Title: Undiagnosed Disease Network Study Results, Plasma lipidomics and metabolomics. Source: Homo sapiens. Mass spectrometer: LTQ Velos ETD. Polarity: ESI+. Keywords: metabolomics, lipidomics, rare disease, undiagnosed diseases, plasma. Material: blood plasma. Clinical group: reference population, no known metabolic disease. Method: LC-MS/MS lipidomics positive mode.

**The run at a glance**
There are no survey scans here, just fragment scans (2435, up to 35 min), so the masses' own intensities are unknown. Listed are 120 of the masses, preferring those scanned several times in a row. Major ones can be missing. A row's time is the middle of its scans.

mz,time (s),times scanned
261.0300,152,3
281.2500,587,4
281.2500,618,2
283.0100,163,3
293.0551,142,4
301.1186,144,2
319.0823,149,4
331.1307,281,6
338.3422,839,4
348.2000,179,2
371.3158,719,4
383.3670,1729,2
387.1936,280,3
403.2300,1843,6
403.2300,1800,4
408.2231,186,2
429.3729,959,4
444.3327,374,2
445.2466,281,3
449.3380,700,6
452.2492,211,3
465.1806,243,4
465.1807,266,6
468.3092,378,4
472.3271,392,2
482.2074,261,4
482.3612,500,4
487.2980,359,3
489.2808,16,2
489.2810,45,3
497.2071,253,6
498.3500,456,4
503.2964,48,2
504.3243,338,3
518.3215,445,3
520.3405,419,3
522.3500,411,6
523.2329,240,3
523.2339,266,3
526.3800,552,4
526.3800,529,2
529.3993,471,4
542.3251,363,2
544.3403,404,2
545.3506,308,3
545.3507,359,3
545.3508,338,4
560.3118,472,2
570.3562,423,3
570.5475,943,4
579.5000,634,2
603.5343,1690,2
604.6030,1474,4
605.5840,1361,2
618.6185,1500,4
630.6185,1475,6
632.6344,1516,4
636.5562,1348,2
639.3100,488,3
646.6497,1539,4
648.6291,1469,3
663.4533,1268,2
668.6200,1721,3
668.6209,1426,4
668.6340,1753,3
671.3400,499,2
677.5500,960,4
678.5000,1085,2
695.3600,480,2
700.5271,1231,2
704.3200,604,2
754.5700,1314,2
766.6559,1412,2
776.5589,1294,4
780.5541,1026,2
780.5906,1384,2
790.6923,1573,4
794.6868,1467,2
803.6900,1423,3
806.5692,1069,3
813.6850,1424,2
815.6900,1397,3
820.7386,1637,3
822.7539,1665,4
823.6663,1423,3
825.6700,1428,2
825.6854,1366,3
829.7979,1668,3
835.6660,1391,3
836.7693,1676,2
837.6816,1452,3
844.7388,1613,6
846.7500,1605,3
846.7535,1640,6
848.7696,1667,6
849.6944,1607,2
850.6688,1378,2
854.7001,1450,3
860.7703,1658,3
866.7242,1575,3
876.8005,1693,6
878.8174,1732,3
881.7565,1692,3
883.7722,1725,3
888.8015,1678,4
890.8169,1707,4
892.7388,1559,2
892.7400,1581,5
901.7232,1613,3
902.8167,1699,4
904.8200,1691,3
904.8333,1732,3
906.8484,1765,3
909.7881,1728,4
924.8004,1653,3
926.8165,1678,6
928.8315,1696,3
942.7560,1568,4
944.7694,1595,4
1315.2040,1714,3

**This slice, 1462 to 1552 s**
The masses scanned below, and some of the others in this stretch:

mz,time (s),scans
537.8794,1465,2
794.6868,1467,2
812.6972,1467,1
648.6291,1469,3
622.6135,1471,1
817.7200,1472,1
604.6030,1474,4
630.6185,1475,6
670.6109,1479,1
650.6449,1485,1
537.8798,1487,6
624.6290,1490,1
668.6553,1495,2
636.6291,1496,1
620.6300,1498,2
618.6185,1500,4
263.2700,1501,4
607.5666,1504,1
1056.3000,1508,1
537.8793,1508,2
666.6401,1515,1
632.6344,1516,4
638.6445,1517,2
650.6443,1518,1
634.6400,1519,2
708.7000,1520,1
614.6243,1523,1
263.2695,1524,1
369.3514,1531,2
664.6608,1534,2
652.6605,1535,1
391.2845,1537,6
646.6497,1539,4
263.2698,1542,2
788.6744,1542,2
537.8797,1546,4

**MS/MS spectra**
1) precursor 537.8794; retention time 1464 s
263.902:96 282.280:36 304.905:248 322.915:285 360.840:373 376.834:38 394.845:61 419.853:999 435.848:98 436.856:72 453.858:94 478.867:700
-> Likely inorganic or metal-containing ion.

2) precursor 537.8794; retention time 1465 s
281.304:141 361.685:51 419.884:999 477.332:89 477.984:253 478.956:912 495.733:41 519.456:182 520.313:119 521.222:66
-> Likely inorganic or metal-containing ion.

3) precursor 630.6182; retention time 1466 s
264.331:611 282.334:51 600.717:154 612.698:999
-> Ion formula probably C42H80NO2+. A better scan would help confirm this. Much of the strong signal is not assigned to this ion.

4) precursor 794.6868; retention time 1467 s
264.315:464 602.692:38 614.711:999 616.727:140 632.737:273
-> The ion is C48H92NO7+. A better scan would help confirm this. Much of the strong signal is not assigned to this ion.

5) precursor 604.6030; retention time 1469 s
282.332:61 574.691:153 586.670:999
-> Ion formula probably C40H78NO2+. A better scan would help confirm this. Much of the strong signal is not assigned to this ion.

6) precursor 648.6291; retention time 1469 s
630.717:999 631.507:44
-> Ion formula probably C42H82NO3+. Another ion of the same compound would help confirm this. Much of the strong signal is not assigned to this ion.

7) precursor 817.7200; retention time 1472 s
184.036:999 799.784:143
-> Likely formula C47H97N2O6P ([M+H]+, ion C47H98N2O6P+). A better scan would help confirm this.
Peaks: 184.036 C4H11NO5P+

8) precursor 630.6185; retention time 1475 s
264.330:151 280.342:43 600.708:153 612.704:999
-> The ion is C42H80NO2+. A better scan would help confirm this. Much of the strong signal is not assigned to this ion.

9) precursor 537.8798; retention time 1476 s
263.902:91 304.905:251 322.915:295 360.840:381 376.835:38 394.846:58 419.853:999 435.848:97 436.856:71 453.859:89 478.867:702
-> Likely inorganic or metal-containing ion.

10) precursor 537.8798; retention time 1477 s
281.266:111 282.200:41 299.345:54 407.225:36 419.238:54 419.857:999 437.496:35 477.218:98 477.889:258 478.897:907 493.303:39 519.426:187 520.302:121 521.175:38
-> Likely inorganic or metal-containing ion.

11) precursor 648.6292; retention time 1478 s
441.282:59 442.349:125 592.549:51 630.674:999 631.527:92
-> The ion is C42H82NO3+. A better scan would help confirm this.

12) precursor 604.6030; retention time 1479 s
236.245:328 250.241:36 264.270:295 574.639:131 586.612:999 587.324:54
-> The ion is C40H78NO2+. A better scan would help confirm this. Much of the strong signal is not assigned to this ion.

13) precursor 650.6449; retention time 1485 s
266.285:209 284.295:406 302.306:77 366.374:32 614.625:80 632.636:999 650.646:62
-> Tentatively the lipid Cer 42:1;O2 (C42H83NO3, [M+H]+).
Peaks: 266.285 C18H36N+; 284.295 C18H38NO+; 302.306 C18H40NO2+; 614.625 C42H80NO+ (loss of 2 H2O); 632.636 C42H82NO2+ (loss of H2O); 650.646 C42H84NO3+ (precursor)

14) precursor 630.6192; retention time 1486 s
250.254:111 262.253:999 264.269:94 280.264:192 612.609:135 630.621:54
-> Tentatively the lipid Cer 42:2;O2 (C42H81NO3, [M+H-H2O]+).
Peaks: 250.254 C17H32N+; 262.253 C18H32N+; 264.269 C18H34N+; 280.264 C18H34NO+; 612.609 C42H78NO+ (loss of H2O); 630.621 C42H80NO2+ (precursor)

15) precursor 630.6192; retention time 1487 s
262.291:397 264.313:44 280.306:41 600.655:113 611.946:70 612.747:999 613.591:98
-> The ion is C42H80NO2+. A better scan would help confirm this. Much of the strong signal is not assigned to this ion.

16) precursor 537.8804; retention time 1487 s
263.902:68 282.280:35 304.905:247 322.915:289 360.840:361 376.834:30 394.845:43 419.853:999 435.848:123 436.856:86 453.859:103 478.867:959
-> Likely inorganic or metal-containing ion.

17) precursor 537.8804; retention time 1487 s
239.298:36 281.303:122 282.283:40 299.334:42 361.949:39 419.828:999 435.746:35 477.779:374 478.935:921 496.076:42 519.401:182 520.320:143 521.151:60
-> Likely inorganic or metal-containing ion. A better scan would help confirm this.

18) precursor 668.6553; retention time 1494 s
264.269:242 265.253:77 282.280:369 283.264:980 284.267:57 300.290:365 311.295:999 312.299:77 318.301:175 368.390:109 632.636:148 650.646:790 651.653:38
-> Likely the lipid Cer 42:0;O3 (C42H85NO4, [M+H]+).
Peaks: 264.269 C18H34N+; 265.253 C18H33O+; 282.280 C18H36NO+; 283.264 C18H35O2+; 300.290 C18H38NO2+; 311.295 C20H39O2+; 318.301 C18H40NO3+; 368.390 C24H50NO+; 632.636 C42H82NO2+ (loss of 2 H2O); 650.646 C42H84NO3+ (loss of H2O)

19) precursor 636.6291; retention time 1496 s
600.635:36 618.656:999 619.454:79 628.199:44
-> Ion formula probably C41H82NO3+. Another ion of the same compound would help confirm this. Much of the strong signal is not assigned to this ion.

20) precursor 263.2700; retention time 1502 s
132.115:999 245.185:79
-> Ion formula probably C14H35N2O2+. A better scan would help confirm this.

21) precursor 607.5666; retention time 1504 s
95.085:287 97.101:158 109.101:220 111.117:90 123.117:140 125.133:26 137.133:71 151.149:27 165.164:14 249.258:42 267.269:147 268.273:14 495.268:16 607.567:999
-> The ion is C39H75O4+. Class: Glycerolipids.
Peaks: 95.085 C7H11+; 97.101 C7H13+; 109.101 C8H13+; 111.117 C8H15+; 123.117 C9H15+; 125.133 C9H17+; 137.133 C10H17+; 151.149 C11H19+; 165.164 C12H21+; 249.258 C18H33+; 267.269 C18H35O+; 607.567 C39H75O4+ (precursor)

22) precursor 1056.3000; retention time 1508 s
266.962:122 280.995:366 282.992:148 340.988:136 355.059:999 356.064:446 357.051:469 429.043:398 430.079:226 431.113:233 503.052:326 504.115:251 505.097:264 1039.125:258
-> Likely siloxane background ion. A better scan would help confirm this.

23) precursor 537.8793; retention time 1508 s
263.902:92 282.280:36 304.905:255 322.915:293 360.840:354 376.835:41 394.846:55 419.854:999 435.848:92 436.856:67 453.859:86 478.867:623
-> Likely inorganic or metal-containing ion.

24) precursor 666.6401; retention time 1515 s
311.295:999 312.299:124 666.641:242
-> Ion formula probably C42H84NO4+.
Peaks: 311.295 C20H39O2+; 666.641 C42H84NO4+ (precursor)

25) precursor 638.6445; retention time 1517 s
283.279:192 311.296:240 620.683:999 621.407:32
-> Ion formula probably C41H84NO3+. Much of the strong signal is not assigned to this ion.

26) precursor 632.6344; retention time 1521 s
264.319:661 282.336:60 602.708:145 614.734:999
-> Ion formula probably C42H82NO2+. A better scan would help confirm this. Much of the strong signal is not assigned to this ion.

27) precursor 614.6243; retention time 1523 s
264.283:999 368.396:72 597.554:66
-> Ion formula probably C42H80NO+. A better scan would help confirm this.

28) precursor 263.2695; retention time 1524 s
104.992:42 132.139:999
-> Ion formula probably C14H35N2O2+.
Peaks: 132.139 C7H18NO+

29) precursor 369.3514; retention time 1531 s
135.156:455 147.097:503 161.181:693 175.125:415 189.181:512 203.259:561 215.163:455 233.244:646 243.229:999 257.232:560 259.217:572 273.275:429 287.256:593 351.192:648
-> The ion is C27H45+. A better scan would help confirm this. Much of the strong signal is not assigned to this ion.

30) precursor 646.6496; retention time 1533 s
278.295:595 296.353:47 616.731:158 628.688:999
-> The ion is C43H84NO2+. A better scan would help confirm this. Much of the strong signal is not assigned to this ion.

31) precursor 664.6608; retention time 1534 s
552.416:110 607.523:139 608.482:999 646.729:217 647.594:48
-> Ion formula probably C43H86NO3+. A better scan would help confirm this. Much of the strong signal is not assigned to this ion.

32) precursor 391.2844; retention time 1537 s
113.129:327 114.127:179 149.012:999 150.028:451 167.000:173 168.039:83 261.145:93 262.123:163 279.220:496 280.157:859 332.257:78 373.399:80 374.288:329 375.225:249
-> Ion formula probably C24H39O4+. A better scan would help confirm this. Much of the strong signal is not assigned to this ion.

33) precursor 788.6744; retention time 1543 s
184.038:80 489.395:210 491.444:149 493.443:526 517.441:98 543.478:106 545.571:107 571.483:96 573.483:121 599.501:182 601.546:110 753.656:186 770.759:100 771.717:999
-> Ion formula probably C49H90NO6+.

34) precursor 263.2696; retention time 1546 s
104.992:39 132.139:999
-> Ion formula probably C14H35N2O2+.
Peaks: 132.139 C7H18NO+

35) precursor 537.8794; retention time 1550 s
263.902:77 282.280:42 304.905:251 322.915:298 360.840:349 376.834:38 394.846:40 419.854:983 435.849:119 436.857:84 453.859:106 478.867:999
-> Likely inorganic or metal-containing ion.

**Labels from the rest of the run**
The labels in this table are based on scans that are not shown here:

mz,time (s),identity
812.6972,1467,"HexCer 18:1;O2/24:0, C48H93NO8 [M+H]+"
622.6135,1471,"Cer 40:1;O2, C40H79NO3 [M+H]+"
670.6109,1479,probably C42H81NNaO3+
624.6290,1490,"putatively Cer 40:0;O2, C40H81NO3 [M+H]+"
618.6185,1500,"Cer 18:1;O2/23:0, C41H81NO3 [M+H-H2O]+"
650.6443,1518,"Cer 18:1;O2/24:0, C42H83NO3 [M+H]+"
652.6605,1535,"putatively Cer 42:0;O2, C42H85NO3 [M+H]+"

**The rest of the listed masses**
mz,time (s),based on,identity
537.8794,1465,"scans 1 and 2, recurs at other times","probably an inorganic or metal-containing ion (perhaps background, or a peak's tail)"
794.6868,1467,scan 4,probably C48H92NO7+ (the spectrum may be mixed)
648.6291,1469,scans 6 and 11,tentatively C42H82NO3+ (the spectrum may be mixed)
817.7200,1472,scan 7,probably C47H97N2O6P [M+H]+
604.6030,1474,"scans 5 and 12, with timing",probably [M+H-H2O]+ of the molecule that gives 622.6135 (Cer 40:1;O2)
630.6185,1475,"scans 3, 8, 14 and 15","tentatively Cer 42:2;O2, C42H81NO3 [M+H-H2O]+"
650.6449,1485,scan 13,"tentatively Cer 42:1;O2, C42H83NO3 [M+H]+"
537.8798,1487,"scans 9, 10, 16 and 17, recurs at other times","probably an inorganic or metal-containing ion (perhaps background, or a peak's tail)"
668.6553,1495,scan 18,"likely Cer 42:0;O3, C42H85NO4 [M+H]+"
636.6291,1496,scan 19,tentatively C41H82NO3+ (the spectrum may be mixed)
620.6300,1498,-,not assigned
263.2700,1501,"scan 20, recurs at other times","tentatively C14H35N2O2+ (perhaps background, or a peak's tail)"
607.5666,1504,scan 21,C39H75O4+
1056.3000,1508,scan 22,probably a siloxane background ion
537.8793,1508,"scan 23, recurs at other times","probably an inorganic or metal-containing ion (perhaps background, or a peak's tail)"
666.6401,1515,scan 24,tentatively C42H84NO4+
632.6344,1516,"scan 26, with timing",probably [M+H-H2O]+ of the molecule that gives 650.6443 (Cer 18:1;O2/24:0)
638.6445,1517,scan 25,tentatively C41H84NO3+ (the spectrum may be mixed)
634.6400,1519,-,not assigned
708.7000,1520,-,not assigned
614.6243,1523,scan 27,tentatively C42H80NO+
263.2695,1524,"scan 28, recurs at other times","tentatively C14H35N2O2+ (perhaps background, or a peak's tail)"
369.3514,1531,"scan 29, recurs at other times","probably C27H45+ (the spectrum may be mixed) (perhaps background, or a peak's tail)"
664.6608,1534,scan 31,tentatively C43H86NO3+ (the spectrum may be mixed)
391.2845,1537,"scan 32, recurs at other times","tentatively C24H39O4+ (the spectrum may be mixed) (perhaps background, or a peak's tail)"
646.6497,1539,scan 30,probably C43H84NO2+ (the spectrum may be mixed)
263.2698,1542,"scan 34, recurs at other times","tentatively C14H35N2O2+ (perhaps background, or a peak's tail)"
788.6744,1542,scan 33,tentatively C49H90NO6+
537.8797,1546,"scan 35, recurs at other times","probably an inorganic or metal-containing ion (perhaps background, or a peak's tail)"

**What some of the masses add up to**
- At 1471 s, 2 masses probably come from one molecule, Cer 40:1;O2 (C40H79NO3): 622.6135 [M+H]+ and 604.6030 [M+H-H2O]+.
- At 1518 s, 2 masses probably come from one molecule, Cer 18:1;O2/24:0 (C42H83NO3): 650.6443 [M+H]+ and 632.6344 [M+H-H2O]+.